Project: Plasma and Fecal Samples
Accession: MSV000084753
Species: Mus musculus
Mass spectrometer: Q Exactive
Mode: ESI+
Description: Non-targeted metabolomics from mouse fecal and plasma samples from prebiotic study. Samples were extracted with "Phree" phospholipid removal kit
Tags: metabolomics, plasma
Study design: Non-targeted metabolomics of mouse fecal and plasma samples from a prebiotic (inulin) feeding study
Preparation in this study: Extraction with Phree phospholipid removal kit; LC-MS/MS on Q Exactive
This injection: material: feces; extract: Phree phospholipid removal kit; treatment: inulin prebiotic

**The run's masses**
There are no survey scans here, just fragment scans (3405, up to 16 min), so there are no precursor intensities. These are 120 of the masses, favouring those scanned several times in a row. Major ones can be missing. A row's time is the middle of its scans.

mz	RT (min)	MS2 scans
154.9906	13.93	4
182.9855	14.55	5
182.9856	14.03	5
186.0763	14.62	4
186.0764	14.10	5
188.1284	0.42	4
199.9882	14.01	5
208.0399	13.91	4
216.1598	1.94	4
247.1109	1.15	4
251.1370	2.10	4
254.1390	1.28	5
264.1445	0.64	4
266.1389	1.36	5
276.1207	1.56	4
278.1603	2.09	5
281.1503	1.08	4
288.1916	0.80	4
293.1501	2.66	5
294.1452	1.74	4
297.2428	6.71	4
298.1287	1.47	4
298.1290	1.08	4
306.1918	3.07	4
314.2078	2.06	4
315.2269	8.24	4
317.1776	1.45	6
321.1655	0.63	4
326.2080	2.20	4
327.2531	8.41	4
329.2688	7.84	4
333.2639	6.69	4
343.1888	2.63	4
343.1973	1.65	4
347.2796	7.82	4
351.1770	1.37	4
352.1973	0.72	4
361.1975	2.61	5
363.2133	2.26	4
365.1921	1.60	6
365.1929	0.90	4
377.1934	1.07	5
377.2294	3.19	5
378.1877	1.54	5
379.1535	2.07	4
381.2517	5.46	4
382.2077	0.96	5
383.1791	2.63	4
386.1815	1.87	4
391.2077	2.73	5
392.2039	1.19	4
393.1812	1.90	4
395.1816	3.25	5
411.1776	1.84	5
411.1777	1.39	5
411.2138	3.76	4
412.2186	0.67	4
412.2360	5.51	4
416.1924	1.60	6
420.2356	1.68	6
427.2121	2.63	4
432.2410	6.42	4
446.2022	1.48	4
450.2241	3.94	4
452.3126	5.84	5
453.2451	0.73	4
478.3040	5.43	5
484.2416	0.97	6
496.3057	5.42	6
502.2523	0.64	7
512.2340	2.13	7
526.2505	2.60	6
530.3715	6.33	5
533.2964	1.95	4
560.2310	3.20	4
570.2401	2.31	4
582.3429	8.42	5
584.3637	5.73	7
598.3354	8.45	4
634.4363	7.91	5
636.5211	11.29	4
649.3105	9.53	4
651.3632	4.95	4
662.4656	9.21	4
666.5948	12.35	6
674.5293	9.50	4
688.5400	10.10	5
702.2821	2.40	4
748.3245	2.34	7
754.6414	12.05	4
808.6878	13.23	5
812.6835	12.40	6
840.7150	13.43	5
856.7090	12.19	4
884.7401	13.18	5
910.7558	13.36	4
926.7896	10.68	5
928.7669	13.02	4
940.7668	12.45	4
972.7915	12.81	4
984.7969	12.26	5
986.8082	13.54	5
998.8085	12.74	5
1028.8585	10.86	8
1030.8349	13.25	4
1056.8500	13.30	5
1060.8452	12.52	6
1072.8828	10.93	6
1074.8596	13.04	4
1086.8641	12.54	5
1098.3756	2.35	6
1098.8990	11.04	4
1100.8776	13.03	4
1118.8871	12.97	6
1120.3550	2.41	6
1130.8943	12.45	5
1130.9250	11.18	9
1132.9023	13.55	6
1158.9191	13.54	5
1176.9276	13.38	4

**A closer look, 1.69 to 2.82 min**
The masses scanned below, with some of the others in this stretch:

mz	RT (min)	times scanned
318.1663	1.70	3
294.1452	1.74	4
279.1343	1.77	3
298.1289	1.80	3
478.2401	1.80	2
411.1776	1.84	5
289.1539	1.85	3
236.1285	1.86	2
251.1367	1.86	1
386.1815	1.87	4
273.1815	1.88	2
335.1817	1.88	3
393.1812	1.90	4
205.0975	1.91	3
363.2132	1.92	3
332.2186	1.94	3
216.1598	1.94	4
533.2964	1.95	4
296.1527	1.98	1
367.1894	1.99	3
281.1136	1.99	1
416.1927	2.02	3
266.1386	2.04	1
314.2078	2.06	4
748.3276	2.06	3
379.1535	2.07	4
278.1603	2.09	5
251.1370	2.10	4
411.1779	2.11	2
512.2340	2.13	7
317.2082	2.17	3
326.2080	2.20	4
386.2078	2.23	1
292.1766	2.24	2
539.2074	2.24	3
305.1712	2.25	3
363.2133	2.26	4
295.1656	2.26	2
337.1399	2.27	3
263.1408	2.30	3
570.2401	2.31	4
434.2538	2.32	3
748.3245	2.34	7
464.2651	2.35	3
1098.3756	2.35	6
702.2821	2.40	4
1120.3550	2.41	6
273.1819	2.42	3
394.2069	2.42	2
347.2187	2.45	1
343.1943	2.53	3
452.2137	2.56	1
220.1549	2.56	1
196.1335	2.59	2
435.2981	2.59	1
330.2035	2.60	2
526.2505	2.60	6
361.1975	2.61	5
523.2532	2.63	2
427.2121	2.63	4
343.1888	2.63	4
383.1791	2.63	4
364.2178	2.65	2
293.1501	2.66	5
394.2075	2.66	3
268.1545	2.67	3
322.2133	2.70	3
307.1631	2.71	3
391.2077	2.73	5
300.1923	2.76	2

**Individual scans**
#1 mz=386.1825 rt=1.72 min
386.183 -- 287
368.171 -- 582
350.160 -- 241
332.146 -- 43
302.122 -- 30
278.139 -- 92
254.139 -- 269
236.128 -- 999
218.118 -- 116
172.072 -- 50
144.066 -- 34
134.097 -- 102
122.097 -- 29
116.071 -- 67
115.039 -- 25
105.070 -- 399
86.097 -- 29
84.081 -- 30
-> Formula candidates: C18H28NO8+, score 0.52. Under C18H28NO8+: assigned ions: 368.171 C18H26NO7+, 350.160 C18H24NO6+, 278.139 C15H20NO4+, 254.139 C13H20NO4+, 236.128 C13H18NO3+, 218.118 C13H16NO2+, 134.097 C9H12N+, 116.071 C5H10NO2+, 105.070 C8H9+.

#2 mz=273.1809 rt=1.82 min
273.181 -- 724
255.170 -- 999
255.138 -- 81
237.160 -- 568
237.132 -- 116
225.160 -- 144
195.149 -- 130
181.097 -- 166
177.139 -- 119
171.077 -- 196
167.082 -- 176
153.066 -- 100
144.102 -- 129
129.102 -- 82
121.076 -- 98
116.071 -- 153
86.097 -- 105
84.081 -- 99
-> Best ion formula, uncertain: C13H25N2O4+. (p = 0.75).
Peak assignments:
84.081 C5H10N+
86.097 C5H12N+
116.071 C5H10NO2+
121.076 C7H9N2+
129.102 C6H13N2O+
144.102 C7H14NO2+
171.077 C7H11N2O3+
177.139 C11H17N2+
195.149 C11H19N2O+ (C2H6O3 lost)
225.160 C12H21N2O2+ (CH4O2 lost)
237.160 C13H21N2O2+ (2 H2O lost)
255.170 C13H23N2O3+ (H2O lost)
273.181 C13H25N2O4+ precursor

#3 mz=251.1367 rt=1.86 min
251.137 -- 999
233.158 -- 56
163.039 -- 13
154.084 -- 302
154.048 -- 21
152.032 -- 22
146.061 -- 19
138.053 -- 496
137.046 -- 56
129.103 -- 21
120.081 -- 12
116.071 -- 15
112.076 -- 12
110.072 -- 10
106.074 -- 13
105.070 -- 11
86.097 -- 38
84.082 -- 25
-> Ion C11H20N2NaO3+, likely [M+Na]+ of C11H20N2O3; structure open. (p = 0.97).
Peak assignments:
84.082 C5H10N+
86.097 C5H12N+
129.103 C6H13N2O+
138.053 C5H9NNaO2+
152.032 C5H7NNaO3+ (C6H13N lost)
154.048 C5H9NNaO3+ (C6H11N lost)
154.084 C6H13NNaO2+ (C5H7NO lost)
251.137 C11H20N2NaO3+ precursor
Chance of each structure for C11H20N2O3 [M+Na]+:
14% Leucylproline, CC(C)CC(N)C(=O)N1CCCC1C(=O)O
8% H-Ile-Pro-OH, CCC(C)C(N)C(=O)N1CCCC1C(=O)O
6% Pro-ile, CCC(C)C(NC(=O)C1CCCN1)C(=O)O
72% other

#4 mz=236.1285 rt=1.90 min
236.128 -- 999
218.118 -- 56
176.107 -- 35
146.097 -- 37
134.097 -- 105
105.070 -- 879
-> Ion formula C13H18NO3+; adduct and structure open. (p = 0.99).
Peak assignments:
105.070 C8H9+
134.097 C9H12N+
146.097 C10H12N+ (C3H6O3 lost)
218.118 C13H16NO2+ (H2O lost)
236.128 C13H18NO3+ precursor

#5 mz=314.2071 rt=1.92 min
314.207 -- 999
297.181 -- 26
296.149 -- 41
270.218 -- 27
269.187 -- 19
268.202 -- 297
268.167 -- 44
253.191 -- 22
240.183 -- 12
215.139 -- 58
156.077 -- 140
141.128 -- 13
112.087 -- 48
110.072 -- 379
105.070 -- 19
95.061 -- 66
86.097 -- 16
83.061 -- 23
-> Level 3: related to the [M+H]+ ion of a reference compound, CCCCCCCCC(=O)NC(Cc1c[nH]cn1)C(=O)O, with +H2O (+18.0106 Da). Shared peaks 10, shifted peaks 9. That gives C15H28N3O4+. Probably water added: a hydrated form, or a less dehydrated ion of the same compound; the site is not known. The scaffold is a hypothesis.
Peak assignments:
83.061 C4H7N2+
86.097 C5H12N+
95.061 C5H7N2+
110.072 C5H8N3+
112.087 C5H10N3+
141.128 C9H17O+
156.077 C6H10N3O2+
253.191 C14H25N2O2+ (CH3NO2 lost)
268.202 C14H26N3O2+ (CH2O2 lost)
269.187 C14H25N2O3+ (CH3NO lost)
270.218 C14H28N3O2+ (CO2 lost)
314.207 C15H28N3O4+ precursor

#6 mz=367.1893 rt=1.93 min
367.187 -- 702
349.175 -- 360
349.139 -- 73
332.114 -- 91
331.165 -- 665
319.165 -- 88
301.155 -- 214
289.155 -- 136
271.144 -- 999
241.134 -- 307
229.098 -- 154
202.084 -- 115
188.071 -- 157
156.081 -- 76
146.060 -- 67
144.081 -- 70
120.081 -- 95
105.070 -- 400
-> Best ion formula, uncertain: C18H27N2O6+. (p = 0.72).
Peak assignments:
105.070 C8H9+
120.081 C8H10N+
144.081 C10H10N+
146.060 C9H8NO+
156.081 C11H10N+
188.071 C11H10NO2+
241.134 C15H17N2O+
271.144 C16H19N2O2+
289.155 C16H21N2O3+ (C2H6O3 lost)
301.155 C17H21N2O3+
319.165 C17H23N2O4+ (CH4O2 lost)
331.165 C18H23N2O4+ (2 H2O lost)
349.175 C18H25N2O5+ (H2O lost)
367.187 C18H27N2O6+ precursor

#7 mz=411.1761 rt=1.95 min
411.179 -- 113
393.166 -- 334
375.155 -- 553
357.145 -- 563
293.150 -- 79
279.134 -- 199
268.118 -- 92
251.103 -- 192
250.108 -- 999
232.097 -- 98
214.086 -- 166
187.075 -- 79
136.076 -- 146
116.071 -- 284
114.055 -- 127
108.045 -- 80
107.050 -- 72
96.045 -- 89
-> Best ion formula, uncertain: C19H27N2O8+. (p = 0.58).
Peak assignments:
96.045 C5H6NO+
107.050 C7H7O+
108.045 C6H6NO+
114.055 C5H8NO2+
116.071 C5H10NO2+
136.076 C8H10NO+
187.075 C12H11O2+
214.086 C13H12NO2+
232.097 C13H14NO3+
250.108 C13H16NO4+
251.103 C12H15N2O4+
268.118 C13H18NO5+
279.134 C14H19N2O4+
293.150 C15H21N2O4+
357.145 C19H21N2O5+ (3 H2O lost)
375.155 C19H23N2O6+ (2 H2O lost)
393.166 C19H25N2O7+ (H2O lost)
411.179 C19H27N2O8+ precursor
Chance of each structure for C19H26N2O8 [M+H]+:
15% O=C(O)C1CCCN1C(=O)C(Cc1ccc(O)cc1)NCC1(O)OCC(O)C1O (in silico)
85% other

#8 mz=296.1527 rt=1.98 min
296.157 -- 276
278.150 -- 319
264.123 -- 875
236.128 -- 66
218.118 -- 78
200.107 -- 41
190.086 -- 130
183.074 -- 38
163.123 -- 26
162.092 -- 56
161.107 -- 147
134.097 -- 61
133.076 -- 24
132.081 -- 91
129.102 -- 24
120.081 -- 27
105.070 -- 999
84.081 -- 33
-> Fragments with one fitting formula: 161.107 C10H13N2+, 134.097 C9H12N+, 132.081 C9H10N+, 105.070 C8H9+.

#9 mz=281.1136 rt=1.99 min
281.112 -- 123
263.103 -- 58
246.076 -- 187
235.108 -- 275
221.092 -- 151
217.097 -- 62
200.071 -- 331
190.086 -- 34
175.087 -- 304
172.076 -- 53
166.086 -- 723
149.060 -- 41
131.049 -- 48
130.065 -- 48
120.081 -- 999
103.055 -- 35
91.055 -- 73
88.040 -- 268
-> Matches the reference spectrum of Asp-Phe. Formula C13H16N2O5, ion [M+H]+, structure NC(CC(=O)O)C(=O)NC(Cc1ccccc1)C(=O)O.
Peak assignments:
88.040 C3H6NO2+
91.055 C7H7+ benzyl/tropylium
103.055 C8H7+
120.081 C8H10N+ phenylalanine immonium
130.065 C9H8N+
131.049 C9H7O+
149.060 C9H9O2+
166.086 C9H12NO2+
172.076 C11H10NO+
175.087 C10H11N2O+
190.086 C11H12NO2+ (C2H5NO3 lost)
200.071 C12H10NO2+
217.097 C12H13N2O2+ (CH2O2 + H2O lost)
221.092 C11H13N2O3+ (C2H4O2 lost)
235.108 C12H15N2O3+ (CH2O2 lost)
246.076 C13H12NO4+ (H2O + NH3 lost)
263.103 C13H15N2O4+ (H2O lost)
281.112 C13H17N2O5+ precursor

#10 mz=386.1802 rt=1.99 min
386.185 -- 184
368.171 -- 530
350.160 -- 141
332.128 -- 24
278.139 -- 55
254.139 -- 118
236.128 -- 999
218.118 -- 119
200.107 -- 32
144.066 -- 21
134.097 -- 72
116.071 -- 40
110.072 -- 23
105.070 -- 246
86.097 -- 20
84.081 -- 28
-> Level 4: C18H28NO8+.
Peak assignments:
105.070 C8H9+
116.071 C5H10NO2+
134.097 C9H12N+
218.118 C13H16NO2+
236.128 C13H18NO3+
254.139 C13H20NO4+
278.139 C15H20NO4+
350.160 C18H24NO6+ (2 H2O lost)
368.171 C18H26NO7+ (H2O lost)
386.185 C18H28NO8+ precursor

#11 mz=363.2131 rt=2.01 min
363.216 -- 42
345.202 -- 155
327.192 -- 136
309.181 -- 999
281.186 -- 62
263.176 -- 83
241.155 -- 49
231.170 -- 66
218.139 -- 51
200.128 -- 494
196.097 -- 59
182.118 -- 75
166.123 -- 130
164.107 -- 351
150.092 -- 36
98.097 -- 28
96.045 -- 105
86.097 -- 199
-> Ion C16H31N2O7+, likely [M+H]+ of C16H30N2O7; structure open. (p = 0.96).
Peak assignments:
86.097 C5H12N+
96.045 C5H6NO+
164.107 C10H14NO+
166.123 C10H16NO+
182.118 C10H16NO2+
196.097 C10H14NO3+
200.128 C10H18NO3+
218.139 C10H20NO4+
231.170 C11H23N2O3+
241.155 C12H21N2O3+
263.176 C15H23N2O2+
281.186 C15H25N2O3+
309.181 C16H25N2O4+ (3 H2O lost)
327.192 C16H27N2O5+ (2 H2O lost)
345.202 C16H29N2O6+ (H2O lost)
363.216 C16H31N2O7+ precursor

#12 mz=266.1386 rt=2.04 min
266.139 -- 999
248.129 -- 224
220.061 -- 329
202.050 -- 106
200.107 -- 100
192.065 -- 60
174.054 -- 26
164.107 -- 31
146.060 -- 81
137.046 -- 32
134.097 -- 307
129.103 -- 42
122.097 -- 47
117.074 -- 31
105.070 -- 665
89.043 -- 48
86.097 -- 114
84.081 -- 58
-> Ion formula C14H20NO4+; adduct and structure open. (p = 0.99).
Peak assignments:
84.081 C5H10N+
86.097 C5H12N+
105.070 C8H9+
122.097 C8H12N+
134.097 C9H12N+
146.060 C9H8NO+
164.107 C10H14NO+
192.065 C10H10NO3+ (C4H10O lost)
200.107 C13H14NO+
248.129 C14H18NO3+ (H2O lost)
266.139 C14H20NO4+ precursor

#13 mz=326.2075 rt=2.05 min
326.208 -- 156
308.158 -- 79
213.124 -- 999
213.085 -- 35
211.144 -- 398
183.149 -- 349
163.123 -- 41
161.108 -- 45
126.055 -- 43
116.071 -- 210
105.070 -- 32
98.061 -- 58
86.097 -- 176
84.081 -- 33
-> Ion C16H28N3O4+, likely [M+H]+ of C16H27N3O4; structure open. (p = 0.97).
Peak assignments:
86.097 C5H12N+
98.061 C5H8NO+
116.071 C5H10NO2+
126.055 C6H8NO2+
161.108 C10H13N2+
163.123 C10H15N2+
183.149 C10H19N2O+
211.144 C11H19N2O2+
213.124 C10H17N2O3+
326.208 C16H28N3O4+ precursor
Chance of each structure for C16H27N3O4 [M+H]+:
47% Ile-Pro-Pro, CCC(C)C(N)C(=O)N1CCCC1C(=O)N1CCCC1C(=O)O
32% Leu-Pro-Pro, CC(C)CC(N)C(=O)N1CCCC1C(=O)N1CCCC1C(=O)O
21% other

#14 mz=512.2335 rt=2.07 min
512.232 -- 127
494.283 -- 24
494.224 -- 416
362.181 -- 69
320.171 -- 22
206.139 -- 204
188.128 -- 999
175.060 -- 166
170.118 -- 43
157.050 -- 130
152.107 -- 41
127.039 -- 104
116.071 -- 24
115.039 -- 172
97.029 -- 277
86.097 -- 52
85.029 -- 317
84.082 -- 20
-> Ion formula C21H38NO13+; adduct and structure open. (p = 0.91). Class: Organooxygen compounds.
Peak assignments:
85.029 C4H5O2+
86.097 C5H12N+
97.029 C5H5O2+
115.039 C5H7O3+
127.039 C6H7O3+
152.107 C9H14NO+
157.050 C7H9O4+
170.118 C9H16NO2+
175.060 C7H11O5+
188.128 C9H18NO3+
206.139 C9H20NO4+
362.181 C16H28NO8+
494.224 C21H36NO12+ (H2O lost)
512.232 C21H38NO13+ precursor

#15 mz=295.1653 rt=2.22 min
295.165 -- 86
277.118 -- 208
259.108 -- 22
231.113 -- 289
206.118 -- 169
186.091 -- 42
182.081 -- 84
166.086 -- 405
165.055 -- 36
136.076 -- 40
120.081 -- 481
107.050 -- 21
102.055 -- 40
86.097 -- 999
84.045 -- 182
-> [M+H]+ of C15H22N2O4; a weak lead is H-Leu-Tyr-OH, CC(C)CC(N)C(=O)NC(Cc1ccc(O)cc1)C(=O)O or something close to it. (p = 0.55).
Peak assignments:
84.045 C4H6NO+
86.097 C5H12N+
102.055 C4H8NO2+
120.081 C8H10N+
136.076 C8H10NO+
166.086 C9H12NO2+
182.081 C9H12NO3+
186.091 C12H12NO+
206.118 C12H16NO2+ (C3H7NO2 lost)
231.113 C13H15N2O2+
295.165 C15H23N2O4+ precursor

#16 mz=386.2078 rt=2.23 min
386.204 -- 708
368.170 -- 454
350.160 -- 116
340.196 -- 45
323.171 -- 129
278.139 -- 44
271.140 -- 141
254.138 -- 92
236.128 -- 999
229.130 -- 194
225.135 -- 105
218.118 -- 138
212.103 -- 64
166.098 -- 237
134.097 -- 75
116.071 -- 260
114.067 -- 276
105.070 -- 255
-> Fragments with one fitting formula: 166.098 C8H12N3O+, 134.097 C9H12N+, 116.071 C5H10NO2+, 105.070 C8H9+.

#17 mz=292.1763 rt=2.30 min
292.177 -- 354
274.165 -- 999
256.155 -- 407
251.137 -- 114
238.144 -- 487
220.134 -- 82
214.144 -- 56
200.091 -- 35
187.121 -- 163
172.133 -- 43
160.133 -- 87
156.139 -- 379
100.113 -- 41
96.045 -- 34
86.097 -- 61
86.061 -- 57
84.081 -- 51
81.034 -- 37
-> Best ion formula, uncertain: C13H26NO6+. This scan alone may not settle the call. (p = 0.60).
Peak assignments:
84.081 C5H10N+
86.061 C4H8NO+
86.097 C5H12N+
100.113 C6H14N+
156.139 C9H18NO+
160.133 C8H18NO2+
172.133 C9H18NO2+
214.144 C11H20NO3+ (C2H6O3 lost)
220.134 C13H18NO2+
238.144 C13H20NO3+ (3 H2O lost)
256.155 C13H22NO4+ (2 H2O lost)
274.165 C13H24NO5+ (H2O lost)
292.177 C13H26NO6+ precursor

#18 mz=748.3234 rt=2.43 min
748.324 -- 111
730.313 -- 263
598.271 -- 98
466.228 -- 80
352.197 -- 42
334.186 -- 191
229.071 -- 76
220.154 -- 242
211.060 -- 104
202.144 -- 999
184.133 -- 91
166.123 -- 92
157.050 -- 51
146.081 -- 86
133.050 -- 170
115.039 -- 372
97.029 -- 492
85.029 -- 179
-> Precursor loses H2O to 730.313. Formula candidates: C30H54NO20+, score 0.86. If right, neutral C30H53NO20, [M+H]+. Under C30H54NO20+: fragment formulas: 730.313 C30H52NO19+, 598.271 C25H44NO15+, 466.228 C20H36NO11+, 352.197 C15H30NO8+, 334.186 C15H28NO7+, 229.071 C10H13O6+, 220.154 C10H22NO4+, 211.060 C10H11O5+, 202.144 C10H20NO3+, 184.133 C10H18NO2+, 166.123 C10H16NO+, 157.050 C7H9O4+, 146.081 C6H12NO3+, 133.050 C5H9O4+, 115.039 C5H7O3+, 97.029 C5H5O2+, 85.029 C4H5O2+.

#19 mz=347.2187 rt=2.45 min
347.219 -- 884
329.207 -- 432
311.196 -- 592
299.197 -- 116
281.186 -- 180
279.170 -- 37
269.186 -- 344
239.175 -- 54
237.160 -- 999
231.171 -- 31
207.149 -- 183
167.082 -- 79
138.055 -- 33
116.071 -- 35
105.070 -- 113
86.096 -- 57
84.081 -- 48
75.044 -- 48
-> Formula candidates: C16H31N2O6+, score 0.88. If right, neutral C16H30N2O6, [M+H]+. Under C16H31N2O6+: peaks explained: 329.207 C16H29N2O5+, 311.196 C16H27N2O4+, 299.197 C15H27N2O4+, 281.186 C15H25N2O3+, 269.186 C14H25N2O3+, 239.175 C13H23N2O2+, 237.160 C13H21N2O2+, 167.082 C8H11N2O2+, 105.070 C8H9+, 86.096 C5H12N+, 84.081 C5H10N+, 75.044 C3H7O2+.

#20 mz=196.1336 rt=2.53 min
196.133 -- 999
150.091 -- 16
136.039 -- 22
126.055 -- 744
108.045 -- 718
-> Ion formula C11H18NO2+; adduct and structure open. (p = 1.00).
Peak assignments:
108.045 C6H6NO+ (C5H12O lost)
126.055 C6H8NO2+ (C5H10 lost)
196.133 C11H18NO2+ precursor

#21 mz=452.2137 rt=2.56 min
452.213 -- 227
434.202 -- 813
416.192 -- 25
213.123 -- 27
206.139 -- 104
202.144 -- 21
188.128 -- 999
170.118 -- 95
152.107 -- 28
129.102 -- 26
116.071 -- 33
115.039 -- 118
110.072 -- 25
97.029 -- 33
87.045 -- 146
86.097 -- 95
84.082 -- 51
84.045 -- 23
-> Best ion formula, uncertain: C19H34NO11+. (p = 0.57).
Peak assignments:
84.082 C5H10N+
86.097 C5H12N+
87.045 C4H7O2+
115.039 C5H7O3+
170.118 C9H16NO2+
188.128 C9H18NO3+
206.139 C9H20NO4+
434.202 C19H32NO10+ (H2O lost)
452.213 C19H34NO11+ precursor
Chance of each structure for C19H33NO11 [M+H]+:
11% CC1CCC2C(O)C(OC3OCC(O)C(OC4OCC(O)C(O)C4O)C3O)C(CO)N12 (in silico)
89% other

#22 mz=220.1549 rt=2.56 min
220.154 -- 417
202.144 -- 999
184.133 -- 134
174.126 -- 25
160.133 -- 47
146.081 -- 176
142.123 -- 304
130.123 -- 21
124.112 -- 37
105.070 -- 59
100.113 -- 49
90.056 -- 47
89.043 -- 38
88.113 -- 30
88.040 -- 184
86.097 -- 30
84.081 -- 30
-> Ion formula C10H22NO4+; adduct and structure open. (p = 1.00).
Peak assignments:
88.040 C3H6NO2+
90.056 C3H8NO2+
100.113 C6H14N+
105.070 C8H9+
142.123 C8H16NO+ (C2H6O3 lost)
146.081 C6H12NO3+ (C4H10O lost)
160.133 C8H18NO2+ (C2H4O2 lost)
184.133 C10H18NO2+ (2 H2O lost)
202.144 C10H20NO3+ (H2O lost)
220.154 C10H22NO4+ precursor

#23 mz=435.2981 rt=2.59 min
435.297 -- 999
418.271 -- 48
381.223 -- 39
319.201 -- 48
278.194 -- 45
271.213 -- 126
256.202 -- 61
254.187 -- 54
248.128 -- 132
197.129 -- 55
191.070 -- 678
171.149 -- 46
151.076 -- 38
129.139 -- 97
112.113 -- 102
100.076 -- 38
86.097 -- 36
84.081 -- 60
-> Formula candidates: C23H39N4O4+, score 0.54. If right, neutral C23H38N4O4, [M+H]+. Under C23H39N4O4+: peaks explained: 418.271 C23H36N3O4+, 319.201 C18H27N2O3+, 271.213 C13H27N4O2+, 256.202 C13H26N3O2+, 254.187 C13H24N3O2+, 248.128 C14H18NO3+, 197.129 C10H17N2O2+, 191.070 C11H11O3+, 171.149 C9H19N2O+, 151.076 C9H11O2+, 129.139 C7H17N2+, 112.113 C7H14N+, 100.076 C5H10NO+, 86.097 C5H12N+, 84.081 C5H10N+.

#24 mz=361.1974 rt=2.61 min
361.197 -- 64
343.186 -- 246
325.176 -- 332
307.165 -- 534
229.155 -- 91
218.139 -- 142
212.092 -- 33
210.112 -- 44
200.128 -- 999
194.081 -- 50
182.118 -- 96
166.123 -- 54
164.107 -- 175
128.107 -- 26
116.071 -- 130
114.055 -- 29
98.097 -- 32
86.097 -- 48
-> Ion C16H29N2O7+, likely [M+H]+ of C16H28N2O7; structure open. (p = 0.79). Class: Carboxylic acids and derivatives.
Peak assignments:
86.097 C5H12N+
116.071 C5H10NO2+
164.107 C10H14NO+
166.123 C10H16NO+
182.118 C10H16NO2+
194.081 C10H12NO3+
200.128 C10H18NO3+
210.112 C11H16NO3+
218.139 C10H20NO4+
229.155 C11H21N2O3+
307.165 C16H23N2O4+ (3 H2O lost)
325.176 C16H25N2O5+ (2 H2O lost)
343.186 C16H27N2O6+ (H2O lost)
361.197 C16H29N2O7+ precursor

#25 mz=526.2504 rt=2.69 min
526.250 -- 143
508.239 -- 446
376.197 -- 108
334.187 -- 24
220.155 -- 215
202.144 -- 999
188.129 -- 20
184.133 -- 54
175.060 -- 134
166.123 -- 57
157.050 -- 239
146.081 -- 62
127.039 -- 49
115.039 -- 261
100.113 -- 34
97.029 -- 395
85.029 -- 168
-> Best ion formula, uncertain: C22H40NO13+. Another ion of the same compound would help confirm this. (p = 0.57).
Peak assignments:
85.029 C4H5O2+
97.029 C5H5O2+
115.039 C5H7O3+
127.039 C6H7O3+
146.081 C6H12NO3+
157.050 C7H9O4+
166.123 C10H16NO+
175.060 C7H11O5+
184.133 C10H18NO2+
202.144 C10H20NO3+
220.155 C10H22NO4+
376.197 C17H30NO8+
508.239 C22H38NO12+ (H2O lost)
526.250 C22H40NO13+ precursor

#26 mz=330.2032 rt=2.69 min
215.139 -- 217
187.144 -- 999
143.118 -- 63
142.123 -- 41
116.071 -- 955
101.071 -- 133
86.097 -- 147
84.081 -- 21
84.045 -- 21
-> Ion C15H28N3O5+, likely [M+H]+ of C15H27N3O5; structure open. (p = 0.99). Class: Carboxylic acids and derivatives.
Peak assignments:
86.097 C5H12N+
101.071 C4H9N2O+
116.071 C5H10NO2+
142.123 C8H16NO+
143.118 C7H15N2O+
187.144 C9H19N2O2+
215.139 C10H19N2O3+
Chance of each structure for C15H27N3O5 [M+H]+:
17% Thr-Ile-Pro, CCC(C)C(NC(=O)C(N)C(C)O)C(=O)N1CCCC1C(=O)O
9% Thr-Leu-Pro, CC(C)CC(NC(=O)C(N)C(C)O)C(=O)N1CCCC1C(=O)O
74% other

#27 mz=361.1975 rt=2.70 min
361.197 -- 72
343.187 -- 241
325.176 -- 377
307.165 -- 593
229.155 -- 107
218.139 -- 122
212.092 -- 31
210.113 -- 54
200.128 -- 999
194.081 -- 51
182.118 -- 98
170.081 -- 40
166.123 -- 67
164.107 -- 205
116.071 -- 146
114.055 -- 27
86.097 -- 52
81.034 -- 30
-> Ion C16H29N2O7+, likely [M+H]+ of C16H28N2O7; structure open. (p = 0.79). Class: Carboxylic acids and derivatives.
Peak assignments:
86.097 C5H12N+
116.071 C5H10NO2+
164.107 C10H14NO+
166.123 C10H16NO+
182.118 C10H16NO2+
194.081 C10H12NO3+
200.128 C10H18NO3+
210.113 C11H16NO3+
218.139 C10H20NO4+
229.155 C11H21N2O3+
307.165 C16H23N2O4+ (3 H2O lost)
325.176 C16H25N2O5+ (2 H2O lost)
343.187 C16H27N2O6+ (H2O lost)
361.197 C16H29N2O7+ precursor

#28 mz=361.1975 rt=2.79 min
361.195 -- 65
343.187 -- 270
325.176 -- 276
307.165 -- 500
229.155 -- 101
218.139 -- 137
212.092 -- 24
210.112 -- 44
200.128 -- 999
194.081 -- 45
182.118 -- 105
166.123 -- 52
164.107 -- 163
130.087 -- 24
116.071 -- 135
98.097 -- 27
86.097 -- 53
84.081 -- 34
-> Ion C16H29N2O7+, likely [M+H]+ of C16H28N2O7; structure open. (p = 0.79). Class: Carboxylic acids and derivatives.
Peak assignments:
86.097 C5H12N+
116.071 C5H10NO2+
164.107 C10H14NO+
166.123 C10H16NO+
182.118 C10H16NO2+
194.081 C10H12NO3+
200.128 C10H18NO3+
210.112 C11H16NO3+
218.139 C10H20NO4+
229.155 C11H21N2O3+
307.165 C16H23N2O4+ (3 H2O lost)
325.176 C16H25N2O5+ (2 H2O lost)
343.187 C16H27N2O6+ (H2O lost)
361.195 C16H29N2O7+ precursor

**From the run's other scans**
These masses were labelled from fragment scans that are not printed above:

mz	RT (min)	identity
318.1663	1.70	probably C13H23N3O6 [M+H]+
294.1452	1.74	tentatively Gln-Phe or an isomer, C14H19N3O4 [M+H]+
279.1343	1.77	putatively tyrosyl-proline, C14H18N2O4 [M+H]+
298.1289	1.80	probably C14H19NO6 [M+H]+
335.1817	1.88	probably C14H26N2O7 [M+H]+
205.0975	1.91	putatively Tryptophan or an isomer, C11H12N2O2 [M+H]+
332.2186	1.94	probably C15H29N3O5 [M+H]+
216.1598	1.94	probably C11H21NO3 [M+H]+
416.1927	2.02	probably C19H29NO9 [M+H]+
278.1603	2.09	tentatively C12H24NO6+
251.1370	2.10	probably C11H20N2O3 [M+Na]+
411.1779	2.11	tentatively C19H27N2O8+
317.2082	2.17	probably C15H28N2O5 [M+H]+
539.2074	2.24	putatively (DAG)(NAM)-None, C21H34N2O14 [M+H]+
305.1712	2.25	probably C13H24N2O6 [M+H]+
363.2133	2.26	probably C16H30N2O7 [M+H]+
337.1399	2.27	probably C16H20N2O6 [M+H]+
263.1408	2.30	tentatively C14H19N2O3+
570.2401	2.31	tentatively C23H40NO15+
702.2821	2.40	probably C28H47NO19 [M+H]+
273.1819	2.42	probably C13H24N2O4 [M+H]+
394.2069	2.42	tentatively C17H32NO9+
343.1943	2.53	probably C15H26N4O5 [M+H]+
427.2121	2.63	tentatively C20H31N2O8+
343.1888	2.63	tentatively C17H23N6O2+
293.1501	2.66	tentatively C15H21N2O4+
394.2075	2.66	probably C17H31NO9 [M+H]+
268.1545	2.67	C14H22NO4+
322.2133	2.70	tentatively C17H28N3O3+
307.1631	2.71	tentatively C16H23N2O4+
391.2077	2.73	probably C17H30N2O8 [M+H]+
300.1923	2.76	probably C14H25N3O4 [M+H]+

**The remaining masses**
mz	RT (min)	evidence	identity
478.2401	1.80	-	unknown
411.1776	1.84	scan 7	tentatively C19H27N2O8+
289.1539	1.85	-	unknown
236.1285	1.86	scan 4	C13H18NO3+
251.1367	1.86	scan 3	probably C11H20N2O3 [M+Na]+
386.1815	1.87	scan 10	C18H28NO8+
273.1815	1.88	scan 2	tentatively C13H25N2O4+
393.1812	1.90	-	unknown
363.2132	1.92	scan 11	probably C16H30N2O7 [M+H]+
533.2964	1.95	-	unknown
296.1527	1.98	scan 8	unknown
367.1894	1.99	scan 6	tentatively C18H27N2O6+
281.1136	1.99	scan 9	putatively Asp-Phe, C13H16N2O5 [M+H]+
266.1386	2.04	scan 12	C14H20NO4+
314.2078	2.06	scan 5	C15H28N3O4+
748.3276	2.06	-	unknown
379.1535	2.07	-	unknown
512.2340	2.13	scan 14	C21H38NO13+
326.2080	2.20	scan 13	probably C16H27N3O4 [M+H]+
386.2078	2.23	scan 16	unknown
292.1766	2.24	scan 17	tentatively C13H26NO6+
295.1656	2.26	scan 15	tentatively H-Leu-Tyr-OH or an isomer, C15H22N2O4 [M+H]+
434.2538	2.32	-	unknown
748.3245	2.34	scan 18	unknown
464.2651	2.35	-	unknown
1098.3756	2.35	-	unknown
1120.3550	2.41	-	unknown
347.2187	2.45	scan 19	unknown
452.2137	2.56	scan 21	tentatively C19H34NO11+
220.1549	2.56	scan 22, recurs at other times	C10H22NO4+ (perhaps background, or a peak's tail)
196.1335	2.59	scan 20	C11H18NO2+
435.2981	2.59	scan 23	unknown
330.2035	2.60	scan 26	probably C15H27N3O5 [M+H]+
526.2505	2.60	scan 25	tentatively C22H40NO13+
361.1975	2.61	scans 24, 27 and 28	probably C16H28N2O7 [M+H]+
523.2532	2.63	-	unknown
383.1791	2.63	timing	probably [M+Na]+ of the molecule that gives 361.1975 (C16H28N2O7)
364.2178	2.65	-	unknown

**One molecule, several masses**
- At 2.61 min, 2 masses probably come from one molecule, C16H28N2O7: 361.1975 [M+H]+ and 383.1791 [M+Na]+.